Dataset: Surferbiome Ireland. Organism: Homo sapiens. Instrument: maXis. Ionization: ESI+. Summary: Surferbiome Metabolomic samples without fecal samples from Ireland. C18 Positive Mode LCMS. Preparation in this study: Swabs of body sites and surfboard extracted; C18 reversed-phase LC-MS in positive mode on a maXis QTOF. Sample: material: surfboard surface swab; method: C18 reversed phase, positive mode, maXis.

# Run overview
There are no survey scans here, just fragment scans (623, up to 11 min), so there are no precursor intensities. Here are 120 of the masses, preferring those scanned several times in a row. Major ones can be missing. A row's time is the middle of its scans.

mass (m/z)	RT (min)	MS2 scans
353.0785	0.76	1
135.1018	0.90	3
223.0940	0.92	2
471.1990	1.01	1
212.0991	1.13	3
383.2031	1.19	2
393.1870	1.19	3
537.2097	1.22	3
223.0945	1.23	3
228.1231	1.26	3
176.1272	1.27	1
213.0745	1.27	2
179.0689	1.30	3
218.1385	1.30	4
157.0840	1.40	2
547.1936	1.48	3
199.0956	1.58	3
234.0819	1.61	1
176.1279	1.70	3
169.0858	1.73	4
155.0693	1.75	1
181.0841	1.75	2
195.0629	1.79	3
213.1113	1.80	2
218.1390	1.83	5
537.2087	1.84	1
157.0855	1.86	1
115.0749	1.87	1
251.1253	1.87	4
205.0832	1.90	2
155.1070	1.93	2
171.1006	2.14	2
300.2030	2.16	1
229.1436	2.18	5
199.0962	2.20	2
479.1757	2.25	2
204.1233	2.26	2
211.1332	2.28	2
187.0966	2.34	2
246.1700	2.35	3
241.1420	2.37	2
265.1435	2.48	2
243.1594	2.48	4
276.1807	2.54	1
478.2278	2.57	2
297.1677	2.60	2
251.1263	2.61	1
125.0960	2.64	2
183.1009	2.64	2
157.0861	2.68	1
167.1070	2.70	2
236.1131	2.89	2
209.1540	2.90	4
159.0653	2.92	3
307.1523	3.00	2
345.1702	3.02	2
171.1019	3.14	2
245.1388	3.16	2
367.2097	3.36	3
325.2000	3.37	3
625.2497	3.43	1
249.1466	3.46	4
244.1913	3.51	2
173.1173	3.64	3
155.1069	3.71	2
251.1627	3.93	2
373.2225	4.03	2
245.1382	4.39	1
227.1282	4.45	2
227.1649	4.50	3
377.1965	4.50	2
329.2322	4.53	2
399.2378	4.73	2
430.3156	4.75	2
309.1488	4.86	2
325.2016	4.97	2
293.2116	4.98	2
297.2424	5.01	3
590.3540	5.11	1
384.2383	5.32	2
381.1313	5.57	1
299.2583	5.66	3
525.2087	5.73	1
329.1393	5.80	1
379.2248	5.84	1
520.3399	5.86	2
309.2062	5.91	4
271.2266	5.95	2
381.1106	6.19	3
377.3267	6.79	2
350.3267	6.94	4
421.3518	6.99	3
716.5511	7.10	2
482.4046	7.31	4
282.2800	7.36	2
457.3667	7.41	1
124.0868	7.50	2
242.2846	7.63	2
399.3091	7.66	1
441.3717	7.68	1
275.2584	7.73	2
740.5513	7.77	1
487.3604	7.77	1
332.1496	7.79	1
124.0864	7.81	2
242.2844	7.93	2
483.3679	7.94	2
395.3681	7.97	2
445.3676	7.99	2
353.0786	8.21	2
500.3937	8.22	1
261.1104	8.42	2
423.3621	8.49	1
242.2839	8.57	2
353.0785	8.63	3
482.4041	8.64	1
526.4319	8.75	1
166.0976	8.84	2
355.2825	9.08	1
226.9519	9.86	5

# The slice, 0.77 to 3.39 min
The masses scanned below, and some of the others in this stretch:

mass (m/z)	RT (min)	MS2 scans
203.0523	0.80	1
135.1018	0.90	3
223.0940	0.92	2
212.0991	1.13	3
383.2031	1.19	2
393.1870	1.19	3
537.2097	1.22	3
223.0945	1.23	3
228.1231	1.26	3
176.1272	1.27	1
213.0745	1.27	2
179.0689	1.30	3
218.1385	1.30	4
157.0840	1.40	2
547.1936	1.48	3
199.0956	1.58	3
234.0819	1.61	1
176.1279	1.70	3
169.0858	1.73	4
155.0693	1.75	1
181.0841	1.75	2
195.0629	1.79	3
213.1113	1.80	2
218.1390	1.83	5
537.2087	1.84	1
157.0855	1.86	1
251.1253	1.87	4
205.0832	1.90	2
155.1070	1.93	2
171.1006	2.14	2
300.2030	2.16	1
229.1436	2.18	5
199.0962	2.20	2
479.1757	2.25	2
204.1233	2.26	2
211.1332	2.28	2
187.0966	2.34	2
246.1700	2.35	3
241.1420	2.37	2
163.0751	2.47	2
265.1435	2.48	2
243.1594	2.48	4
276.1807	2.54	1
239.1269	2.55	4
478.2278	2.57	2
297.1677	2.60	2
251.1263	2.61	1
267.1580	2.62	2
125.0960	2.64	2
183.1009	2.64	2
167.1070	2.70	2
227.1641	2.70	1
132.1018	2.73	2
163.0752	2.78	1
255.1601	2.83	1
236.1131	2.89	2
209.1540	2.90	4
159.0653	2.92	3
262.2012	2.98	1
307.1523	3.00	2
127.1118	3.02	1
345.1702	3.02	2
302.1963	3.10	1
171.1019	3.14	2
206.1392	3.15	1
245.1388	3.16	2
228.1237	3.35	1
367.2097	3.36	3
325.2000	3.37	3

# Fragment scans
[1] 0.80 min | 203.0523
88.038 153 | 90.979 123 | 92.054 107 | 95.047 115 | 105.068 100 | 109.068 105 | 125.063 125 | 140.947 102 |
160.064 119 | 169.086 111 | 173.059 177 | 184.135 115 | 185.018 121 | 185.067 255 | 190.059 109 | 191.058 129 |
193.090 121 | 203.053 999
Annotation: Formula: undetermined. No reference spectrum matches.

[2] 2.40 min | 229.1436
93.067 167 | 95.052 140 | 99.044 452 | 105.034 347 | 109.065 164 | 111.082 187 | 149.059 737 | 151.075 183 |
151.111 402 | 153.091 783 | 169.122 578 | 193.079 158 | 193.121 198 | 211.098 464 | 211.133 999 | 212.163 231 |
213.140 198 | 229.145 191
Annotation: Losses from the precursor: H2O to 211.133, 2 H2O to 193.121, C2H4O2 to 169.122. Fragments with one fitting formula: 109.065 C7H9O+. Formula: undetermined. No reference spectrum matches.

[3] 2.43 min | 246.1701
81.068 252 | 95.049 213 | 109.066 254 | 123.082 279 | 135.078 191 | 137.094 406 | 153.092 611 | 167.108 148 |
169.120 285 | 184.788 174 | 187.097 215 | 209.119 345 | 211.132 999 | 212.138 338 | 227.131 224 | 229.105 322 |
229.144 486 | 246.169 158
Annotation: Composition C12H24NO4+; not identified further. Some main peaks are unassigned, so the spectrum may be mixed.

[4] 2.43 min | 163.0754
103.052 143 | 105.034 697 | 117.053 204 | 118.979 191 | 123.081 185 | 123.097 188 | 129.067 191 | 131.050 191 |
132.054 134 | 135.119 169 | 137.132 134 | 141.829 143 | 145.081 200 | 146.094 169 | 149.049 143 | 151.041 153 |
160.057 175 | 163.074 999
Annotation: Ion C10H11O2+, likely [M+H]+ of C10H10O2; structure open.

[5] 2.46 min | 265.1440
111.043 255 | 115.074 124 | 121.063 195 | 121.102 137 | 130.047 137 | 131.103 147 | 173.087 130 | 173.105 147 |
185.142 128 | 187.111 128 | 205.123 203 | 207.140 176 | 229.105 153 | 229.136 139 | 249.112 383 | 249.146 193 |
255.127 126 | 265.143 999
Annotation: Ion C15H21O4+, likely [M+H]+ of C15H20O4; structure open.

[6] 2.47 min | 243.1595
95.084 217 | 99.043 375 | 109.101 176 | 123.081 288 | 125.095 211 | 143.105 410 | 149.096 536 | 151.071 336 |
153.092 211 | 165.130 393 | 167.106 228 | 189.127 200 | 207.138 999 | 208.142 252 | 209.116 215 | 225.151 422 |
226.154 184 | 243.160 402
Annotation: Best ion formula, uncertain: C13H23O4+. This scan alone may not settle the call.

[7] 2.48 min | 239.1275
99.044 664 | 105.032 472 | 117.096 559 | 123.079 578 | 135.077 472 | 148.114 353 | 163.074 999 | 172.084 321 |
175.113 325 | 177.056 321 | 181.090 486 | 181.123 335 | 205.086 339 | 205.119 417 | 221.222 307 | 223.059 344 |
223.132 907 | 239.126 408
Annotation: Best ion formula, uncertain: C13H19O4+. Some main peaks are unassigned, so the spectrum may be mixed.

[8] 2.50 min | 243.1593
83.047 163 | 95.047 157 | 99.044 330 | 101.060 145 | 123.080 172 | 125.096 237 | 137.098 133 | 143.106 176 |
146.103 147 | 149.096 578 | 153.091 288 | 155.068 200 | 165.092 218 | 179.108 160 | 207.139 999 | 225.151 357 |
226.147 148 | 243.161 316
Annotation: Best ion formula, uncertain: C13H23O4+.
Peaks:
243.161 C13H23O4+ (precursor)
207.139 C13H19O2+ (loss of 2 H2O)
165.092 C10H13O2+
153.091 C9H13O2+ (loss of C4H10O2)
149.096 C10H13O+
125.096 C8H13O+
123.080 C8H11O+
101.060 C5H9O2+
99.044 C5H7O2+

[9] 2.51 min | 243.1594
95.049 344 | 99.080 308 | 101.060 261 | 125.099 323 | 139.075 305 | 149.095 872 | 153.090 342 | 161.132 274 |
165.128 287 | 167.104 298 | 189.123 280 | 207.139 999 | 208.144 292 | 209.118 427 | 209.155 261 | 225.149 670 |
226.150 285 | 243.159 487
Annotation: Ion C13H23O4+, likely [M+H]+ of C13H22O4; structure open.

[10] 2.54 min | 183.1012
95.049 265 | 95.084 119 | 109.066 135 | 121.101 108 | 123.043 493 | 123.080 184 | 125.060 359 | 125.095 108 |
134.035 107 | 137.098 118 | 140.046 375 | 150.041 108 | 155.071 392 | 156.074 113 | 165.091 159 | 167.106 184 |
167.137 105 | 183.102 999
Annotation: Ion C10H15O3+, likely [M+H]+ of C10H14O3; structure open.
Peaks:
183.102 C10H15O3+ (precursor)
165.091 C10H13O2+ (loss of H2O)
155.071 C8H11O3+ (loss of C2H4)
140.046 C7H8O3+•
125.060 C7H9O2+ (loss of C3H6O)
123.080 C8H11O+ (loss of C2H4O2)
123.043 C7H7O2+ (loss of C3H8O)
121.101 C9H13+ (loss of CH2O3)
95.049 C6H7O+ (loss of C4H8O2)

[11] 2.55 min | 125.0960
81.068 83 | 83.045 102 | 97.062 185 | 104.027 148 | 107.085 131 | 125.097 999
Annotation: Ion C8H13O+, likely [M+H]+ of C8H12O; structure open.

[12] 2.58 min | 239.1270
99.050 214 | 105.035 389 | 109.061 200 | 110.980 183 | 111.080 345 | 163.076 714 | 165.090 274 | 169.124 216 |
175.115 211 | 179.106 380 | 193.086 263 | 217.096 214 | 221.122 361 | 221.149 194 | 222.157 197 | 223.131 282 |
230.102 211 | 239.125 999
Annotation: Losses from the precursor: C2H6O to 193.086, C2H4O2 to 179.106. Formula: undetermined. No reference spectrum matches.

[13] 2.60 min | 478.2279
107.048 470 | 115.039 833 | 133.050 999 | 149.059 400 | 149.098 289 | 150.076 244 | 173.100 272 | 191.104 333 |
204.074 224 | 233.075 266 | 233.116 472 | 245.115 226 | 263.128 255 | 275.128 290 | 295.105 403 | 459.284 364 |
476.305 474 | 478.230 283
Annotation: Composition C21H36NO11+; not identified further. This scan alone may not settle the call.

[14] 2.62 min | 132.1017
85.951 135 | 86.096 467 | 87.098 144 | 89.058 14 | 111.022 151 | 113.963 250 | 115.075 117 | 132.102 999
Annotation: Composition C6H14NO2+; not identified further. This scan alone may not settle the call.

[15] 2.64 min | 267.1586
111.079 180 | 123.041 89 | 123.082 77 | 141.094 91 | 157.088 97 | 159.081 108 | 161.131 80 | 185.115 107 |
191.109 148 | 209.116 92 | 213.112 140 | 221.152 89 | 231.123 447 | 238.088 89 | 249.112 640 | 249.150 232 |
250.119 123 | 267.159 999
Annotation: Best ion formula, uncertain: C15H23O4+. This scan alone may not settle the call.

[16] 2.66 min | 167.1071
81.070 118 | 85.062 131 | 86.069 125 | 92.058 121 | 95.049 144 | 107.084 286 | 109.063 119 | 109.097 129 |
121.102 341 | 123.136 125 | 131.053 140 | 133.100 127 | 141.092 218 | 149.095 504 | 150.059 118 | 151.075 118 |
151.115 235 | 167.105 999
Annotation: Composition C10H15O2+; not identified further.

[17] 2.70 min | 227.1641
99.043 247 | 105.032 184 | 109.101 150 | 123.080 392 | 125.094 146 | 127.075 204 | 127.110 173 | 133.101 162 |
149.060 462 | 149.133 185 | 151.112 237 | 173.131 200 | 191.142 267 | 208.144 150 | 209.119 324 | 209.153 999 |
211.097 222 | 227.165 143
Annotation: Ion C13H23O3+, likely [M+H]+ of C13H22O3; structure open.
Peaks:
227.165 C13H23O3+ (precursor)
209.153 C13H21O2+ (loss of H2O)
208.144 C13H20O2+•
191.142 C13H19O+ (loss of 2 H2O)
151.112 C10H15O+ (loss of C3H8O2)
149.133 C11H17+ (loss of C2H6O3)
133.101 C10H13+
127.075 C7H11O2+
123.080 C8H11O+
109.101 C8H13+

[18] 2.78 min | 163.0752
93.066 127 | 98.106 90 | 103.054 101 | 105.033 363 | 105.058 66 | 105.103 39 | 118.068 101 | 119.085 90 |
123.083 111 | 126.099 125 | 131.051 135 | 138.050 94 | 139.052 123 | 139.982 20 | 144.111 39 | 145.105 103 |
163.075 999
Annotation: Ion C10H11O2+, likely [M+H]+ of C10H10O2; structure open.

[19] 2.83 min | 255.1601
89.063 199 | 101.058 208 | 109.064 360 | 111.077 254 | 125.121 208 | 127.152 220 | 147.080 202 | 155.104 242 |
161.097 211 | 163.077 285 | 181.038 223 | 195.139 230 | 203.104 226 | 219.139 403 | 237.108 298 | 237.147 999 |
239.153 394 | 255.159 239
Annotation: Best ion formula, uncertain: C14H23O4+. Some main peaks are unassigned, so the spectrum may be mixed.

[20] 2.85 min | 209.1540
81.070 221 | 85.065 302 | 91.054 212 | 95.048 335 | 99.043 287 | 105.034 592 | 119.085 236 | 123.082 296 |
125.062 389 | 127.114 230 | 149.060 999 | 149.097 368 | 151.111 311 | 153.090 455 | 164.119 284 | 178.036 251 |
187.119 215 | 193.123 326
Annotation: Composition C13H21O2+; not identified further. This scan alone may not settle the call.

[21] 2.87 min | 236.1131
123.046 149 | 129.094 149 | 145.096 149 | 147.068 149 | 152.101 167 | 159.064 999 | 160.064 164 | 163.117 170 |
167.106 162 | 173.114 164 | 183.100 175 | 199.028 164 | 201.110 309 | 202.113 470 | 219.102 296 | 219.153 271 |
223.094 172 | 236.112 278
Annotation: Best ion formula, uncertain: C9H18NO6+. This scan alone may not settle the call. Some main peaks are unassigned, so the spectrum may be mixed.

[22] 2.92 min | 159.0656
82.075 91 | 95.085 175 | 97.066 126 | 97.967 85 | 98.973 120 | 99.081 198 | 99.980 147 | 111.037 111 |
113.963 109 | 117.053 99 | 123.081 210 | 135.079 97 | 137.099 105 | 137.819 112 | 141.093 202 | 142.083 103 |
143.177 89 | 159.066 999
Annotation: Composition C7H11O4+; not identified further. This scan alone may not settle the call.

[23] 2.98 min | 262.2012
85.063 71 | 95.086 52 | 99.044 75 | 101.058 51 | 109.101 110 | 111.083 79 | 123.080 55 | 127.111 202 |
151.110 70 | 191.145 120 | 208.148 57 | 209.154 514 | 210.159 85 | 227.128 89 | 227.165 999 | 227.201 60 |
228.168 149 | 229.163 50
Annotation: Ion C13H28NO4+, likely [M+NH4]+ of C13H24O4; structure open.
Peaks:
227.165 C13H23O3+ (loss of H2O + NH3)
209.154 C13H21O2+ (loss of 2 H2O + NH3)
127.111 C8H15O+
123.080 C8H11O+
109.101 C8H13+
99.044 C5H7O2+
95.086 C7H11+

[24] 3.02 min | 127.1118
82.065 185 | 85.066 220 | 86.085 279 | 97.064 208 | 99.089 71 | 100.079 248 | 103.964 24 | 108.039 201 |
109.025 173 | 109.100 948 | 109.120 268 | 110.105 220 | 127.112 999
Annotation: Composition C8H15O+; not identified further. This scan alone may not settle the call.

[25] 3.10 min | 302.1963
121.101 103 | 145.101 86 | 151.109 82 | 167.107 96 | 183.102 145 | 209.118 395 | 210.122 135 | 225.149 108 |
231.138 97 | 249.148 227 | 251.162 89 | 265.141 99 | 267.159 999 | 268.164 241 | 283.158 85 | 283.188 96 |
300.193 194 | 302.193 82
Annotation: Composition C15H28NO5+; not identified further.
Peaks:
302.193 C15H28NO5+ (precursor)
267.159 C15H23O4+ (loss of H2O + NH3)
249.148 C15H21O3+ (loss of 2 H2O + NH3)
231.138 C15H19O2+
225.149 C13H21O3+ (loss of C2H7NO2)
209.118 C12H17O3+
183.102 C10H15O3+
167.107 C10H15O2+
145.101 C11H13+
121.101 C9H13+

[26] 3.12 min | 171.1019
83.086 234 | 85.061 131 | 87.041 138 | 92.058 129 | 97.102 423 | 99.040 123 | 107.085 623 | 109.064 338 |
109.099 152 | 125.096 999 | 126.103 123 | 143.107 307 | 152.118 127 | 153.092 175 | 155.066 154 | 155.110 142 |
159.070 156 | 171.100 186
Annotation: Composition C9H15O3+; not identified further. May be an in-source fragment.
Peaks:
171.100 C9H15O3+ (precursor)
153.092 C9H13O2+ (loss of H2O)
143.107 C8H15O2+ (loss of CO)
125.096 C8H13O+ (loss of CH2O2)
109.064 C7H9O+ (loss of C2H6O2)
107.085 C8H11+ (loss of CH2O2 + H2O)
97.102 C7H13+ (loss of C2H2O3)
83.086 C6H11+ (loss of C3H4O3)

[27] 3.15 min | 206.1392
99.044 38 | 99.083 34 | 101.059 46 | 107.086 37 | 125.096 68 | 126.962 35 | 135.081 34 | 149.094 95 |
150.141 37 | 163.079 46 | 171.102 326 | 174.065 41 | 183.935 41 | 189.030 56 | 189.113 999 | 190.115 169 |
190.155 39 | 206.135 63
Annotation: [M+NH4]+ of C9H16O4, probably Azelaic acid, O=C(O)CCCCCCCC(=O)O. Likely class: Fatty Acyls.
Peaks:
189.113 C9H17O4+ (loss of NH3)
171.102 C9H15O3+ (loss of H2O + NH3)
125.096 C8H13O+
101.059 C5H9O2+ (piece *CCCCC(=O)O)
Possible structures for C9H16O4 [M+NH4]+ (probability):
Azelaic acid, O=C(O)CCCCCCCC(=O)O, p=0.82
something else, p=0.18

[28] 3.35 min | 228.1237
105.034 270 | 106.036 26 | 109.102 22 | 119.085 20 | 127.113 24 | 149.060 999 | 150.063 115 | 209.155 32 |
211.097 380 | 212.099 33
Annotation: Composition C11H18NO4+; not identified further.
Peaks:
211.097 C11H15O4+ (loss of NH3)
149.060 C9H9O2+
105.034 C7H5O+

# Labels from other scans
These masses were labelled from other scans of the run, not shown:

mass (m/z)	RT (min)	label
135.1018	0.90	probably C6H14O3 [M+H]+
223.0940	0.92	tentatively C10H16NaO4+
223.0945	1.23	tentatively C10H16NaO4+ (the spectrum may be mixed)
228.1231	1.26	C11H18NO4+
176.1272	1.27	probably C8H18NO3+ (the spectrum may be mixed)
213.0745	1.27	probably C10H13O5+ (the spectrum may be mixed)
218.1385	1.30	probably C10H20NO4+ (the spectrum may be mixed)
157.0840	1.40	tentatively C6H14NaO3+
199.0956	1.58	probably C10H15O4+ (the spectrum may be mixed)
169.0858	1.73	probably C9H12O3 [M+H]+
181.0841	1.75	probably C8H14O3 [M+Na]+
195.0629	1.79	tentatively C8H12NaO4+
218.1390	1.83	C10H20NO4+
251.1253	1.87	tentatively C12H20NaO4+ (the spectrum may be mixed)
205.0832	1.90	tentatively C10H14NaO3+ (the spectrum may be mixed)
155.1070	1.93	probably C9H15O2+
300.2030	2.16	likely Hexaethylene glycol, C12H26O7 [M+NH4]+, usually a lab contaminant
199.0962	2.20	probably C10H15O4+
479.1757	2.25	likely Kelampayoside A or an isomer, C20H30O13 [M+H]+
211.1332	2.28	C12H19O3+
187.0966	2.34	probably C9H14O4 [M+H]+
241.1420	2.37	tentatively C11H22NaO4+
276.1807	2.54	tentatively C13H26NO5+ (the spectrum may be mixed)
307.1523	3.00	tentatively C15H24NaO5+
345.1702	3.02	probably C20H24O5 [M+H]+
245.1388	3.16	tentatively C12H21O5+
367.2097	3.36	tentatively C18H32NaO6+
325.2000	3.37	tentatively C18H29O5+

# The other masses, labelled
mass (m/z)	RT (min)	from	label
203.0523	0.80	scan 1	unassigned
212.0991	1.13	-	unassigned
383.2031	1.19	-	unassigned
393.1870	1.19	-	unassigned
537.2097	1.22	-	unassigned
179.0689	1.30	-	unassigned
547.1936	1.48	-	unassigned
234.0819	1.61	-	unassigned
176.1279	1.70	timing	probably [M+NH4]+ of the molecule that gives 181.0841 (C8H14O3)
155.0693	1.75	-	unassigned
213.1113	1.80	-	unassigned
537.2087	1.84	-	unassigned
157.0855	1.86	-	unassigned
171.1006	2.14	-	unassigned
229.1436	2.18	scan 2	unassigned
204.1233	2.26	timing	probably [M+NH4]+ of the molecule that gives 187.0966 (C9H14O4)
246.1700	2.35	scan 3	probably C12H24NO4+ (the spectrum may be mixed)
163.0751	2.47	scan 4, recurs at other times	probably C10H10O2 [M+H]+ (perhaps background, or a peak's tail)
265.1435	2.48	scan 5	probably C15H20O4 [M+H]+
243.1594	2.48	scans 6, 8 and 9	probably C13H22O4 [M+H]+
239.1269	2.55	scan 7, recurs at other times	tentatively C13H19O4+ (the spectrum may be mixed) (perhaps background, or a peak's tail)
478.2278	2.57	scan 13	probably C21H36NO11+
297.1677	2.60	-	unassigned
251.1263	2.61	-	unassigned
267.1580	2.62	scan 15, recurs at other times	tentatively C15H23O4+ (perhaps background, or a peak's tail)
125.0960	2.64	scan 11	probably C8H12O [M+H]+
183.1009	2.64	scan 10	probably C10H14O3 [M+H]+
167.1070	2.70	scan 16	probably C10H15O2+
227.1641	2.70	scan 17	probably C13H22O3 [M+H]+
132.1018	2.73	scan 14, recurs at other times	probably C6H14NO2+ (perhaps background, or a peak's tail)
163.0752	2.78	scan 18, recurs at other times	probably C10H10O2 [M+H]+ (perhaps background, or a peak's tail)
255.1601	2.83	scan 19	tentatively C14H23O4+ (the spectrum may be mixed)
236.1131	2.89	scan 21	tentatively C9H18NO6+ (the spectrum may be mixed)
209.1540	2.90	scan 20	probably C13H21O2+
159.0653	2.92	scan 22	probably C7H11O4+
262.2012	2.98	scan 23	probably C13H24O4 [M+NH4]+
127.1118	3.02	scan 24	probably C8H15O+
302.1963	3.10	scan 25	C15H28NO5+
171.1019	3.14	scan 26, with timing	probably [M+H-H2O]+ of the molecule that gives 206.1392 (likely Azelaic acid)
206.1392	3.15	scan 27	likely Azelaic acid, C9H16O4 [M+NH4]+
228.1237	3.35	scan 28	C11H18NO4+

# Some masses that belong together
- At 1.75 min, 2 masses probably come from one molecule, C8H14O3: 181.0841 [M+Na]+ and 176.1279 [M+NH4]+.
- At 2.34 min, 2 masses probably come from one molecule, C9H14O4: 187.0966 [M+H]+ and 204.1233 [M+NH4]+.
- At 3.15 min, 2 masses probably come from one molecule, likely Azelaic acid (C9H16O4): 206.1392 [M+NH4]+ and 171.1019 [M+H-H2O]+.